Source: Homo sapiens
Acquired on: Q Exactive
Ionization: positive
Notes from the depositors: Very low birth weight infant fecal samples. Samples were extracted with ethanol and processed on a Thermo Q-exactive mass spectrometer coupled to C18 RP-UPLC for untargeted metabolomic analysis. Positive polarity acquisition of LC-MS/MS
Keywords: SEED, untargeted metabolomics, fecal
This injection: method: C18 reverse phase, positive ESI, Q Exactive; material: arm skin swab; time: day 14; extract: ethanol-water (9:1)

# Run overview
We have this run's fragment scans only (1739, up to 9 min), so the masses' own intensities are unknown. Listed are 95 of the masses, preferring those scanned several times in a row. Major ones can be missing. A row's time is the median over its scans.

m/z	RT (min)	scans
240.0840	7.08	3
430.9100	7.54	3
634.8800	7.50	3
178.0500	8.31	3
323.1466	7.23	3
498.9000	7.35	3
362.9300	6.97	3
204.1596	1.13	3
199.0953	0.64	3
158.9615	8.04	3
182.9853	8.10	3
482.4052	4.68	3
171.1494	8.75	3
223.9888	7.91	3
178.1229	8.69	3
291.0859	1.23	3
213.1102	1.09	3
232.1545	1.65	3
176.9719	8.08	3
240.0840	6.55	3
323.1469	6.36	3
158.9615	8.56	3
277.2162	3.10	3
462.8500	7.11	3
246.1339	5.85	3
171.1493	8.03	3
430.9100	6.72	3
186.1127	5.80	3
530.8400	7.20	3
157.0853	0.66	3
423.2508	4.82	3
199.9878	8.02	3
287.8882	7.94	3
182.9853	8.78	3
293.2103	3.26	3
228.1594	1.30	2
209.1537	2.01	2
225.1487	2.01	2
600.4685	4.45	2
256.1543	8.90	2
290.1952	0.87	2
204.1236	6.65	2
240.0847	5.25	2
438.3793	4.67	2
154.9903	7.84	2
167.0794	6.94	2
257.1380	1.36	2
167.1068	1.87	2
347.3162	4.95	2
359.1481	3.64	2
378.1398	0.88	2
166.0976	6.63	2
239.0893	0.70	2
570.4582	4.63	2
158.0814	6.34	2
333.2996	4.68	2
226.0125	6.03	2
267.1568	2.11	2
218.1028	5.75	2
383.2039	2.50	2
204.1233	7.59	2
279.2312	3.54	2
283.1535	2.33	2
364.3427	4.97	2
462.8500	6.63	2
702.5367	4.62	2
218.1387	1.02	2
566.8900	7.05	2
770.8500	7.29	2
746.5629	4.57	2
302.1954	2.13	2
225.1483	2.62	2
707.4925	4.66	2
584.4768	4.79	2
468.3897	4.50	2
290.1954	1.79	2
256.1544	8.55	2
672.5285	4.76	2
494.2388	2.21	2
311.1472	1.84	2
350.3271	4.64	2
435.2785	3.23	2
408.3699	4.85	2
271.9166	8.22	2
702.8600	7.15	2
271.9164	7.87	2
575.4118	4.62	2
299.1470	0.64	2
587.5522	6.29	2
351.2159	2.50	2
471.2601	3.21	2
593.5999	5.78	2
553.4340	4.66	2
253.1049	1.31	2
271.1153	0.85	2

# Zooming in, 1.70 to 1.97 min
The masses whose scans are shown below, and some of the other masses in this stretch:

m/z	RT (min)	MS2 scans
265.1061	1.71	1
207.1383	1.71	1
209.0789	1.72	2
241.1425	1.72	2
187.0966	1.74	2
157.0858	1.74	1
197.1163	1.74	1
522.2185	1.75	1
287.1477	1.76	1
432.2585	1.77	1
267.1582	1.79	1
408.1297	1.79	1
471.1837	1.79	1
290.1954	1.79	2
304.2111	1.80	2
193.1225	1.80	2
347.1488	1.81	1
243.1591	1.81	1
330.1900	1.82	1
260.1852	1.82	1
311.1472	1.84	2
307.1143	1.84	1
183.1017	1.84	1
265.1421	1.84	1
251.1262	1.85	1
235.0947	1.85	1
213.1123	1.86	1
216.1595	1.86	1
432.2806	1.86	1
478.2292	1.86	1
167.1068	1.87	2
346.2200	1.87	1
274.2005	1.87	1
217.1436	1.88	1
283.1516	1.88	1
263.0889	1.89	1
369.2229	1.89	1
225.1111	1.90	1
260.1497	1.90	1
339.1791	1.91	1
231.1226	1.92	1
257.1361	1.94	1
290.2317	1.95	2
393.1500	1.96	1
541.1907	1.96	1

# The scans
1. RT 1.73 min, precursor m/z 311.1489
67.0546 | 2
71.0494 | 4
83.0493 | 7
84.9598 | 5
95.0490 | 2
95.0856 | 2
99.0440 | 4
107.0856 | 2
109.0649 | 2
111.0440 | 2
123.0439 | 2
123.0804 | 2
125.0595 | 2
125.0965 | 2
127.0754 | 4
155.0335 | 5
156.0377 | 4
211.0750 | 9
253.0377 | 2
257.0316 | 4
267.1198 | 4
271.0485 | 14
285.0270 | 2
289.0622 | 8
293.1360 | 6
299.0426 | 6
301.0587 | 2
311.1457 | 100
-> Fragments with one fitting formula: 125.0965 C8H13O+, 107.0856 C8H11+, 95.0856 C7H11+, 67.0546 C5H7+.

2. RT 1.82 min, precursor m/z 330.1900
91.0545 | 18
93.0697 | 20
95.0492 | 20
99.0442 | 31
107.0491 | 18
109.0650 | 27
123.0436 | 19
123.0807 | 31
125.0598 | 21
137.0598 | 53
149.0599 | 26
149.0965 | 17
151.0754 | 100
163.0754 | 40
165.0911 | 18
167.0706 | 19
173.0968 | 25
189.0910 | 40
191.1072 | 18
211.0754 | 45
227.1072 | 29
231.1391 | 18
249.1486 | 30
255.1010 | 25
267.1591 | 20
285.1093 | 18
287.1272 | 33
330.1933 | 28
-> C16H28NO6+; most likely C16H24O6 as [M+NH4]+. No structure assigned.
Annotated peaks: 330.1933 = C16H28NO6+ precursor; 267.1591 = C15H23O4+ loss of CH5NO2; 249.1486 = C15H21O3+; 231.1391 = C15H19O2+; 227.1072 = C15H15O2+; 173.0968 = C12H13O+; 167.0706 = C9H11O3+; 165.0911 = C10H13O2+; 163.0754 = C10H11O2+; 151.0754 = C9H11O2+; 149.0965 = C10H13O+; 149.0599 = C9H9O2+; 137.0598 = C8H9O2+; 125.0598 = C7H9O2+; 123.0807 = C8H11O+; 123.0436 = C7H7O2+; 109.0650 = C7H9O+; 107.0491 = C7H7O+; 99.0442 = C5H7O2+; 95.0492 = C6H7O+; 93.0697 = C7H9+; 91.0545 = C7H7+
Chance of each structure for C16H24O6 [M+NH4]+: CC(C)(O)C1CC23OC2C2OC(C)(C)C(O)CC24OC4C3O1 (0.11); something else (0.89)

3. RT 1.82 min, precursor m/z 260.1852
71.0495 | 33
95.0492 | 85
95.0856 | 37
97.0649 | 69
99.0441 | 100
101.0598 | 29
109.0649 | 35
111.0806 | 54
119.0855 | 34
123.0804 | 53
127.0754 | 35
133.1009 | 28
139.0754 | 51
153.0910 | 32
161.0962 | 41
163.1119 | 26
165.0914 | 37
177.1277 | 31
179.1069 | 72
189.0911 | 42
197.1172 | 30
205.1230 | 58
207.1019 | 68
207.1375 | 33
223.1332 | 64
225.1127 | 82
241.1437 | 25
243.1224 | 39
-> C13H26NO4+; most likely C13H22O4 as [M+NH4]+. No structure assigned.
Annotated peaks: 207.1375 = C13H19O2+ loss of 2 H2O + NH3; 197.1172 = C11H17O3+; 179.1069 = C11H15O2+; 177.1277 = C12H17O+; 165.0914 = C10H13O2+; 163.1119 = C11H15O+; 161.0962 = C11H13O+; 139.0754 = C8H11O2+; 133.1009 = C10H13+; 127.0754 = C7H11O2+; 123.0804 = C8H11O+; 119.0855 = C9H11+; 111.0806 = C7H11O+; 109.0649 = C7H9O+; 101.0598 = C5H9O2+; 99.0441 = C5H7O2+; 97.0649 = C6H9O+; 95.0856 = C7H11+; 95.0492 = C6H7O+; 71.0495 = C4H7O+

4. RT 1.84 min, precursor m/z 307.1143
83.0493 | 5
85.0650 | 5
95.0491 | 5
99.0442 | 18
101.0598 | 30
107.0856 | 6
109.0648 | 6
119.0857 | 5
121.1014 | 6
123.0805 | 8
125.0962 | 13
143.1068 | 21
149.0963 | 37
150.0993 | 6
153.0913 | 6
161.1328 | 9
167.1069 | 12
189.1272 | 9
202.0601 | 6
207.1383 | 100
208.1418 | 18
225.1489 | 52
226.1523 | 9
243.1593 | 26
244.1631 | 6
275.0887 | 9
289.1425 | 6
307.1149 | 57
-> C14H20NaO6+; most likely C14H20O6 as [M+Na]+. No structure assigned. This ion alone may not settle the call.
Annotated peaks: 307.1149 = C14H20NaO6+ precursor; 275.0887 = C13H16NaO5+ loss of CH4O; 189.1272 = C13H17O+; 167.1069 = C10H15O2+; 161.1328 = C12H17+; 153.0913 = C9H13O2+; 149.0963 = C10H13O+; 143.1068 = C8H15O2+; 125.0962 = C8H13O+; 123.0805 = C8H11O+; 121.1014 = C9H13+; 119.0857 = C9H11+; 109.0648 = C7H9O+; 107.0856 = C8H11+; 101.0598 = C5H9O2+; 99.0442 = C5H7O2+; 95.0491 = C6H7O+; 85.0650 = C5H9O+; 83.0493 = C5H7O+

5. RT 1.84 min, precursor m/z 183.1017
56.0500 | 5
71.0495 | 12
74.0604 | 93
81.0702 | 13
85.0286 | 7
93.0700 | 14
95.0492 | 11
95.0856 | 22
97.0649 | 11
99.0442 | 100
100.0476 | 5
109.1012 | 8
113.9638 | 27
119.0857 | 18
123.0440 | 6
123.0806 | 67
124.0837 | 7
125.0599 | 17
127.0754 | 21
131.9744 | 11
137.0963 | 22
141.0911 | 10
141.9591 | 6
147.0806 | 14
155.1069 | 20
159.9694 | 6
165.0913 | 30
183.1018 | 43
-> C10H15O3+; most likely C10H14O3 as [M+H]+. No structure assigned.
Annotated peaks: 183.1018 = C10H15O3+ precursor; 165.0913 = C10H13O2+ loss of H2O; 155.1069 = C9H15O2+ loss of CO; 147.0806 = C10H11O+ loss of 2 H2O; 141.0911 = C8H13O2+ loss of C2H2O; 137.0963 = C9H13O+ loss of CH2O2; 127.0754 = C7H11O2+ loss of C3H4O; 125.0599 = C7H9O2+ loss of C3H6O; 123.0806 = C8H11O+ loss of C2H4O2; 123.0440 = C7H7O2+ loss of C3H8O; 119.0857 = C9H11+ loss of CH2O2 + H2O; 109.1012 = C8H13+ loss of C2H2O3; 99.0442 = C5H7O2+ loss of C5H8O; 97.0649 = C6H9O+ loss of C4H6O2; 95.0856 = C7H11+ loss of C3H4O3; 95.0492 = C6H7O+ loss of C4H8O2; 93.0700 = C7H9+ loss of C3H6O3; 85.0286 = C4H5O2+ loss of C6H10O; 81.0702 = C6H9+; 71.0495 = C4H7O+

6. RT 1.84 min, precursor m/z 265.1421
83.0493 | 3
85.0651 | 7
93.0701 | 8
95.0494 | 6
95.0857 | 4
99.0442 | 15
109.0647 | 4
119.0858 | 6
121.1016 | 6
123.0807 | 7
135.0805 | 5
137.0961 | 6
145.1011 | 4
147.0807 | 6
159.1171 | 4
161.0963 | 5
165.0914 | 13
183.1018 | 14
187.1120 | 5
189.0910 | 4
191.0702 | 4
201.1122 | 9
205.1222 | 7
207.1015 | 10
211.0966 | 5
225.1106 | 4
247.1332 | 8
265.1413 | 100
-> Comes out with scan 3, and together they fit one molecule, C13H22O4, as [M+NH4]+ there and [M+Na]+ here. Without that clue: Losses from the precursor: C2H4O2 to 205.1222. Candidate ion formulas, none certain: C15H21O4+ 0.79. If C15H21O4+: peaks explained: 247.1332 C15H19O3+, 211.0966 C11H15O4+, 207.1015 C12H15O3+, 205.1222 C13H17O2+, 201.1122 C10H17O4+, 191.0702 C11H11O3+, 189.0910 C12H13O2+, 187.1120 C13H15O+, 183.1018 C10H15O3+, 165.0914 C10H13O2+, 161.0963 C11H13O+, 159.1171 C12H15+, 147.0807 C10H11O+, 145.1011 C11H13+, 137.0961 C9H13O+, 135.0805 C9H11O+, 123.0807 C8H11O+, 121.1016 C9H13+, 119.0858 C9H11+, 109.0647 C7H9O+, 99.0442 C5H7O2+, 95.0857 C7H11+, 95.0494 C6H7O+, 93.0701 C7H9+, 85.0651 C5H9O+, 83.0493 C5H7O+. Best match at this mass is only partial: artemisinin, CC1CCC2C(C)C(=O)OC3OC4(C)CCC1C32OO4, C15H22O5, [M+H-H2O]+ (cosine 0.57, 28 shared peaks). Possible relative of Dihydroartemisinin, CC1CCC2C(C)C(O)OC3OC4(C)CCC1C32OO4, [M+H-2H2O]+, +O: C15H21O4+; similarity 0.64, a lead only.

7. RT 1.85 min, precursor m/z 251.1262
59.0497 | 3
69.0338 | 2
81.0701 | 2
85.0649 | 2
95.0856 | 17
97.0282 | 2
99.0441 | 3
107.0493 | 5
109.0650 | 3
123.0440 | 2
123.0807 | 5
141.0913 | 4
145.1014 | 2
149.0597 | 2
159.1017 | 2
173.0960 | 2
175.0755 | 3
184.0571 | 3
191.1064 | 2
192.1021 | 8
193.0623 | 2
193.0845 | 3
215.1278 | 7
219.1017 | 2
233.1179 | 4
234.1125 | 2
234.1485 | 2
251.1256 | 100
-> Best ion formula, uncertain: C12H20NaO4+.
Annotated peaks: 251.1256 = C12H20NaO4+ precursor; 215.1278 = C11H19O4+ loss of CHNa; 193.0845 = C9H14NaO3+ loss of C3H6O; 191.1064 = C12H15O2+; 173.0960 = C12H13O+; 159.1017 = C8H15O3+ loss of C4H5NaO; 149.0597 = C9H9O2+; 145.1014 = C11H13+; 141.0913 = C8H13O2+; 123.0807 = C8H11O+; 123.0440 = C7H7O2+; 109.0650 = C7H9O+; 107.0493 = C7H7O+; 99.0441 = C5H7O2+; 97.0282 = C5H5O2+; 95.0856 = C7H11+; 85.0649 = C5H9O+; 81.0701 = C6H9+; 69.0338 = C4H5O+; 59.0497 = C3H7O+

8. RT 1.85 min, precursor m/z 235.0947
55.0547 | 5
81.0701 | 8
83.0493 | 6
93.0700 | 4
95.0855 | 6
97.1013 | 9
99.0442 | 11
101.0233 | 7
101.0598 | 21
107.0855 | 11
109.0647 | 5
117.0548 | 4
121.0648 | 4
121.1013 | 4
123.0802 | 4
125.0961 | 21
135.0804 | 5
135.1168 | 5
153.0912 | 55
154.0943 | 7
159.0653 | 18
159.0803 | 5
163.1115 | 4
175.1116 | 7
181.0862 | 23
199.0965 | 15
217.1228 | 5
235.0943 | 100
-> C11H16NaO4+; most likely C11H16O4 as [M+Na]+. No structure assigned. This ion alone may not settle the call.
Annotated peaks: 235.0943 = C11H16NaO4+ precursor; 199.0965 = C10H15O4+ loss of CHNa; 181.0862 = C10H13O3+ loss of CH3NaO; 159.0803 = C11H11O+; 159.0653 = C7H11O4+ loss of C4H5Na; 153.0912 = C9H13O2+ loss of C2H3NaO2; 135.0804 = C9H11O+; 125.0961 = C8H13O+; 123.0802 = C8H11O+; 121.1013 = C9H13+; 121.0648 = C8H9O+; 117.0548 = C5H9O3+; 109.0647 = C7H9O+; 107.0855 = C8H11+; 101.0598 = C5H9O2+; 101.0233 = C4H5O3+; 99.0442 = C5H7O2+; 97.1013 = C7H13+; 95.0855 = C7H11+; 93.0700 = C7H9+; 83.0493 = C5H7O+; 81.0701 = C6H9+; 55.0547 = C4H7+

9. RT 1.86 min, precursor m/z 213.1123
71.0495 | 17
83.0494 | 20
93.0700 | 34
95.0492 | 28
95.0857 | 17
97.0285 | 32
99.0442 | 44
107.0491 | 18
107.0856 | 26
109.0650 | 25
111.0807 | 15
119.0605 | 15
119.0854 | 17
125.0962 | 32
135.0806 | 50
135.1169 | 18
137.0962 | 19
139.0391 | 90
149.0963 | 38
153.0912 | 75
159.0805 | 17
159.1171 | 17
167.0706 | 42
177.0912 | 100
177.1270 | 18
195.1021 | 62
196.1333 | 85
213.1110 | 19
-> Comes out with scan 8, and the two masses fit one molecule, C11H16O4, as [M+Na]+ there and [M+H]+ here. So this ion is probably C11H17O4+.
Annotated peaks: 213.1110 = C11H17O4+ precursor; 195.1021 = C11H15O3+ loss of H2O; 177.0912 = C11H13O2+ loss of 2 H2O; 167.0706 = C9H11O3+ loss of C2H6O; 159.0805 = C11H11O+ loss of 3 H2O; 153.0912 = C9H13O2+ loss of C2H4O2; 149.0963 = C10H13O+ loss of CH2O2 + H2O; 139.0391 = C7H7O3+ loss of C4H10O; 137.0962 = C9H13O+ loss of C2H4O3; 135.1169 = C10H15+ loss of CH2O4; 135.0806 = C9H11O+ loss of C2H6O3; 125.0962 = C8H13O+ loss of C3H4O3; 119.0854 = C9H11+ loss of C2H6O4; 111.0807 = C7H11O+; 109.0650 = C7H9O+; 107.0856 = C8H11+; 107.0491 = C7H7O+; 99.0442 = C5H7O2+; 97.0285 = C5H5O2+; 95.0857 = C7H11+; 95.0492 = C6H7O+; 93.0700 = C7H9+; 83.0494 = C5H7O+; 71.0495 = C4H7O+

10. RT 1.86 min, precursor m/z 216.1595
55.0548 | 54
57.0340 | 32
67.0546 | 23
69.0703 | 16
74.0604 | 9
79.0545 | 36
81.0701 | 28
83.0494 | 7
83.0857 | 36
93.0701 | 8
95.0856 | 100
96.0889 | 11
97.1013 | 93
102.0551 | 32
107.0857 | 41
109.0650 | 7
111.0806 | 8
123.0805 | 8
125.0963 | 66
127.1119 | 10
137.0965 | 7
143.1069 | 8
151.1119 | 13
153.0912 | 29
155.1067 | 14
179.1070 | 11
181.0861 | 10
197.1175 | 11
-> The ion is C11H22NO3+.
Annotated peaks: 155.1067 = C9H15O2+ loss of C2H7NO; 153.0912 = C9H13O2+; 151.1119 = C10H15O+; 143.1069 = C8H15O2+ loss of C3H7NO; 137.0965 = C9H13O+; 127.1119 = C8H15O+ loss of C3H7NO2; 125.0963 = C8H13O+ loss of C3H9NO2; 123.0805 = C8H11O+; 111.0806 = C7H11O+; 109.0650 = C7H9O+; 107.0857 = C8H11+; 97.1013 = C7H13+; 95.0856 = C7H11+; 93.0701 = C7H9+; 83.0857 = C6H11+; 83.0494 = C5H7O+; 81.0701 = C6H9+; 79.0545 = C6H7+; 69.0703 = C5H9+; 67.0546 = C5H7+; 57.0340 = C3H5O+; 55.0548 = C4H7+

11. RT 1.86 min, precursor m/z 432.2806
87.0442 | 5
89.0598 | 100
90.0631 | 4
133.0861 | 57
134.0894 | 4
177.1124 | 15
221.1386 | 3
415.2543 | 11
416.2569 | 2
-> Likely Nonaethylene glycol, OCCOCCOCCOCCOCCOCCOCCOCCOCCO (C18H38O10, [M+NH4]+). Likely class: Organooxygen compounds.
Annotated peaks: 415.2543 = C18H39O10+ loss of NH3; 177.1124 = C8H17O4+ (piece *CCOCCOCCOCCO); 133.0861 = C6H13O3+ (piece *CCOCCOCCO); 89.0598 = C4H9O2+ (piece *CCOCCO); 87.0442 = C4H7O2+
Chance of each structure for C18H38O10 [M+NH4]+: Nonaethylene glycol, OCCOCCOCCOCCOCCOCCOCCOCCOCCO (0.88); something else (0.12)

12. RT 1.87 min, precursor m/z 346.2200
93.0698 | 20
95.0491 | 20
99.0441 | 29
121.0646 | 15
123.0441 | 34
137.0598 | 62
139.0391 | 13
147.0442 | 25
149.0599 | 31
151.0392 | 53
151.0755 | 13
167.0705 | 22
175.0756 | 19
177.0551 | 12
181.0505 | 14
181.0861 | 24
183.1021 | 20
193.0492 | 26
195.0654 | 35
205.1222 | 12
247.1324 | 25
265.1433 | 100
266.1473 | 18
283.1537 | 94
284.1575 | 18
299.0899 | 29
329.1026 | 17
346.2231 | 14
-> C17H32NO6+; most likely C17H28O6 as [M+NH4]+. No structure assigned.
Annotated peaks: 346.2231 = C17H32NO6+ precursor; 283.1537 = C15H23O5+; 265.1433 = C15H21O4+; 247.1324 = C15H19O3+; 183.1021 = C10H15O3+; 181.0861 = C10H13O3+; 181.0505 = C9H9O4+; 177.0551 = C10H9O3+; 175.0756 = C11H11O2+; 167.0705 = C9H11O3+; 151.0755 = C9H11O2+; 151.0392 = C8H7O3+; 149.0599 = C9H9O2+; 147.0442 = C9H7O2+; 139.0391 = C7H7O3+; 137.0598 = C8H9O2+; 123.0441 = C7H7O2+; 121.0646 = C8H9O+; 99.0441 = C5H7O2+; 95.0491 = C6H7O+; 93.0698 = C7H9+

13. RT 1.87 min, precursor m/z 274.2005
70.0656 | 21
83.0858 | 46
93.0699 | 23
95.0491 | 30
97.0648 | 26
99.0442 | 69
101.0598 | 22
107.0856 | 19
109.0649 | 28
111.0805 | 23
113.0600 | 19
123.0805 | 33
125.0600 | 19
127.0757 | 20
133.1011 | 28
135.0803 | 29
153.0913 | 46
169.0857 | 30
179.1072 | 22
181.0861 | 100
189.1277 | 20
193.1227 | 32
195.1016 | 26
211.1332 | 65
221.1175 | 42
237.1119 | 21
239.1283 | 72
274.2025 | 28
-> Best ion formula, uncertain: C14H28NO4+.
Annotated peaks: 274.2025 = C14H28NO4+ precursor; 211.1332 = C12H19O3+; 193.1227 = C12H17O2+; 189.1277 = C13H17O+; 179.1072 = C11H15O2+; 135.0803 = C9H11O+; 133.1011 = C10H13+; 127.0757 = C7H11O2+; 125.0600 = C7H9O2+; 123.0805 = C8H11O+; 113.0600 = C6H9O2+; 111.0805 = C7H11O+; 109.0649 = C7H9O+; 107.0856 = C8H11+; 101.0598 = C5H9O2+; 99.0442 = C5H7O2+; 97.0648 = C6H9O+; 95.0491 = C6H7O+; 93.0699 = C7H9+; 83.0858 = C6H11+

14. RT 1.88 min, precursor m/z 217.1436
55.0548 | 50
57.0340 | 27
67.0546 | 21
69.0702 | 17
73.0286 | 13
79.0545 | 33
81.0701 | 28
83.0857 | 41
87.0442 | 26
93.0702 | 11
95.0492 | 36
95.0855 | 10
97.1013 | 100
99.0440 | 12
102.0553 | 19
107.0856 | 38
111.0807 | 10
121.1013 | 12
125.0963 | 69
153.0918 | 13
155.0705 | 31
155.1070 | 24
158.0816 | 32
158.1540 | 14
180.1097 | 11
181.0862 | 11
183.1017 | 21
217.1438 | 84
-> The ion is C11H21O4+. A better scan would help confirm this.
Annotated peaks: 217.1438 = C11H21O4+ precursor; 183.1017 = C10H15O3+; 155.1070 = C9H15O2+ loss of C2H6O2; 155.0705 = C8H11O3+; 153.0918 = C9H13O2+; 125.0963 = C8H13O+ loss of C3H8O3; 121.1013 = C9H13+; 111.0807 = C7H11O+; 107.0856 = C8H11+; 99.0440 = C5H7O2+; 97.1013 = C7H13+; 95.0855 = C7H11+; 95.0492 = C6H7O+; 93.0702 = C7H9+; 87.0442 = C4H7O2+; 83.0857 = C6H11+; 81.0701 = C6H9+; 79.0545 = C6H7+; 73.0286 = C3H5O2+; 69.0702 = C5H9+; 67.0546 = C5H7+; 57.0340 = C3H5O+; 55.0548 = C4H7+

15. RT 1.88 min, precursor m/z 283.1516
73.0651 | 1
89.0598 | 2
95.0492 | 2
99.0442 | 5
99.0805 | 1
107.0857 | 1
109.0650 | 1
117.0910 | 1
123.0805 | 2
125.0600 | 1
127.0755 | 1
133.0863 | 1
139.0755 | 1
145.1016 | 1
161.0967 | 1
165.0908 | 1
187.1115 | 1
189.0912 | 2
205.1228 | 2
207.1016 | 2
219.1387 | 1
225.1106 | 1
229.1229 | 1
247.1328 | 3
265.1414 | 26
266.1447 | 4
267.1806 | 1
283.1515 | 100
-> C13H24NaO5+; most likely C13H24O5 as [M+Na]+. No structure assigned.
Annotated peaks: 283.1515 = C13H24NaO5+ precursor; 265.1414 = C13H22NaO4+ loss of H2O; 225.1106 = C10H18NaO4+ loss of C3H6O; 205.1228 = C13H17O2+; 187.1115 = C13H15O+; 165.0908 = C10H13O2+; 161.0967 = C11H13O+; 133.0863 = C6H13O3+; 127.0755 = C7H11O2+; 125.0600 = C7H9O2+; 123.0805 = C8H11O+; 117.0910 = C6H13O2+; 109.0650 = C7H9O+; 99.0805 = C6H11O+; 99.0442 = C5H7O2+; 95.0492 = C6H7O+; 89.0598 = C4H9O2+; 73.0651 = C4H9O+

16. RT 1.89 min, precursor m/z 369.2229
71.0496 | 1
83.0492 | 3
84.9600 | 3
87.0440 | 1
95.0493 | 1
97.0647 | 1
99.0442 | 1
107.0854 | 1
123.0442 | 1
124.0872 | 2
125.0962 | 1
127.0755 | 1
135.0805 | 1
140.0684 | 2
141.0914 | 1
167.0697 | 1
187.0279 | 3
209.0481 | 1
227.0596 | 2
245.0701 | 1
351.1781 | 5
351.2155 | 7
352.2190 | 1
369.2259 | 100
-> Best ion formula, uncertain: C18H34NaO6+. A better scan would help confirm this.

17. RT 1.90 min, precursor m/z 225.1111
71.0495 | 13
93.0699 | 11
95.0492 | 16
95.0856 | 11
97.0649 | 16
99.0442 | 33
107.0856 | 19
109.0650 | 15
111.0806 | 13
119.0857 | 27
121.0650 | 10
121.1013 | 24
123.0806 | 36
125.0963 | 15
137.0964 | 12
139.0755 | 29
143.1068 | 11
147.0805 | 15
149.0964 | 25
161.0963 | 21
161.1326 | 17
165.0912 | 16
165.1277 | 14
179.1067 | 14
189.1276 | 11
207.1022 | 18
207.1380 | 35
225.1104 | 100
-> Losses from the precursor: CH2O2 to 179.1067, C2H4O2 to 165.0912, CH2O2 + H2O to 161.0963, C5H8O4 to 93.0699. Fragments with one fitting formula: 121.1013 C9H13+, 119.0857 C9H11+, 107.0856 C8H11+, 95.0856 C7H11+, 93.0699 C7H9+, 71.0495 C4H7O+.

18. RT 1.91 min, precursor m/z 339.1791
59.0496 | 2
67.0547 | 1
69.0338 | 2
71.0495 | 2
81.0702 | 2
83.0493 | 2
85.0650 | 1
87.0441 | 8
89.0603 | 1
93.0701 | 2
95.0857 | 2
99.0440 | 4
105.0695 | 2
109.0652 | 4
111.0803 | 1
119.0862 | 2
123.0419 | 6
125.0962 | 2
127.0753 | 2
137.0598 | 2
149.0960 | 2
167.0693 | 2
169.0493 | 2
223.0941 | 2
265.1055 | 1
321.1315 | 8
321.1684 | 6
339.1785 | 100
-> Losses from the precursor: H2O to 321.1684. Fragments with one fitting formula: 119.0862 C9H11+, 109.0652 C7H9O+, 105.0695 C8H9+, 95.0857 C7H11+, 93.0701 C7H9+, 89.0603 C4H9O2+, 87.0441 C4H7O2+, 81.0702 C6H9+, 71.0495 C4H7O+, 69.0338 C4H5O+, 67.0547 C5H7+, 59.0496 C3H7O+.

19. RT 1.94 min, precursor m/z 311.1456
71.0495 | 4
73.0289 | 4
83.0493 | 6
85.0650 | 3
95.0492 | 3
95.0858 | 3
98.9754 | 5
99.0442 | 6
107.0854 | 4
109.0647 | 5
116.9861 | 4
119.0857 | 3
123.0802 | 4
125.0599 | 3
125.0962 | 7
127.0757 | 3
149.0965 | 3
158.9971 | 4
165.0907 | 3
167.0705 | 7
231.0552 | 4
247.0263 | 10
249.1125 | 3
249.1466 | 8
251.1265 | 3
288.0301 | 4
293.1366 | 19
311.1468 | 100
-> C14H24NaO6+; most likely C14H24O6 as [M+Na]+. No structure assigned. A better scan would help confirm this.
Annotated peaks: 311.1468 = C14H24NaO6+ precursor; 293.1366 = C14H22NaO5+ loss of H2O; 251.1265 = C12H20NaO4+ loss of C2H4O2; 249.1466 = C13H22NaO3+ loss of CH2O3; 167.0705 = C9H11O3+; 165.0907 = C10H13O2+; 149.0965 = C10H13O+; 127.0757 = C7H11O2+; 125.0962 = C8H13O+; 125.0599 = C7H9O2+; 123.0802 = C8H11O+; 119.0857 = C9H11+; 109.0647 = C7H9O+; 107.0854 = C8H11+; 99.0442 = C5H7O2+; 95.0858 = C7H11+; 95.0492 = C6H7O+; 85.0650 = C5H9O+; 83.0493 = C5H7O+; 73.0289 = C3H5O2+; 71.0495 = C4H7O+
Chance of each structure for C14H24O6 [M+Na]+: 3,10-dihydroxy-4,9-dimethyldodec-6-enedioic acid, CC(CC=CCC(C)C(O)CC(=O)O)C(O)CC(=O)O (0.22); something else (0.78)

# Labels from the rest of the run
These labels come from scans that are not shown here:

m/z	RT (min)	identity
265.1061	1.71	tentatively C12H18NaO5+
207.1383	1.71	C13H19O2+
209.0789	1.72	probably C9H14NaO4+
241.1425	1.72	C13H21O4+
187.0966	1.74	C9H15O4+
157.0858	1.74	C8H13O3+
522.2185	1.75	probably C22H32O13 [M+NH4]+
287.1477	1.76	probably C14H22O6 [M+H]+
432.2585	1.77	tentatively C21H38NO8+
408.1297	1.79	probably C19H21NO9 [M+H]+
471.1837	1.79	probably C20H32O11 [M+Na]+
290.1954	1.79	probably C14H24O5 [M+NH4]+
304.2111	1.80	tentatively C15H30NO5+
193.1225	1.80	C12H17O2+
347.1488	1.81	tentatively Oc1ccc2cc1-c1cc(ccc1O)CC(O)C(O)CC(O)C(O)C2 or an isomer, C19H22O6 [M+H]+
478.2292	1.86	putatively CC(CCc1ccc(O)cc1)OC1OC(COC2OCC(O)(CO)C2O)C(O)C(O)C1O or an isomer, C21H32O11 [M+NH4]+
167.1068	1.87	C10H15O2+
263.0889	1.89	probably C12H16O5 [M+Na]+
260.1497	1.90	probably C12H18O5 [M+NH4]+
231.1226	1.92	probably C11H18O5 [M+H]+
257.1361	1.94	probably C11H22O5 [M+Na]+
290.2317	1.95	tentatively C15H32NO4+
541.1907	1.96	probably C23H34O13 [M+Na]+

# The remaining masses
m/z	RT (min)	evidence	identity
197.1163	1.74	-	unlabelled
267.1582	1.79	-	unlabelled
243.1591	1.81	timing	probably [M+H]+ of the molecule that gives 260.1852 (C13H22O4)
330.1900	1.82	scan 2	probably C16H24O6 [M+NH4]+
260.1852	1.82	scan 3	probably C13H22O4 [M+NH4]+
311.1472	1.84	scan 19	probably C14H24O6 [M+Na]+
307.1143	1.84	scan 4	probably C14H20O6 [M+Na]+
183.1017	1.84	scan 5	probably C10H14O3 [M+H]+
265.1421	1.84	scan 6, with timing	probably [M+Na]+ of the molecule that gives 260.1852 (C13H22O4)
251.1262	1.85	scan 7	tentatively C12H20NaO4+
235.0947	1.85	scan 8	probably C11H16O4 [M+Na]+
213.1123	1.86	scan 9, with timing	probably [M+H]+ of the molecule that gives 235.0947 (C11H16O4)
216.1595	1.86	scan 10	C11H22NO3+
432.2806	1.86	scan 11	likely Nonaethylene glycol, C18H38O10 [M+NH4]+, usually a lab contaminant
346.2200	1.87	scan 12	probably C17H28O6 [M+NH4]+
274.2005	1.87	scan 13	tentatively C14H28NO4+
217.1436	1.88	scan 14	probably C11H21O4+
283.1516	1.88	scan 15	probably C13H24O5 [M+Na]+
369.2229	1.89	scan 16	tentatively C18H34NaO6+
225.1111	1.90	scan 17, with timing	probably [M+H-H2O]+ of the molecule that gives 260.1497 (C12H18O5)
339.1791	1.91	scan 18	unlabelled
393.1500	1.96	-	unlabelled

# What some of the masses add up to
- At 1.82 min, 3 masses probably come from one molecule, C13H22O4: 260.1852 [M+NH4]+, 243.1591 [M+H]+ and 265.1421 [M+Na]+.
- At 1.85 min, 2 masses probably come from one molecule, C11H16O4: 235.0947 [M+Na]+ and 213.1123 [M+H]+.
- At 1.90 min, 2 masses probably come from one molecule, C12H18O5: 260.1497 [M+NH4]+ and 225.1111 [M+H-H2O]+.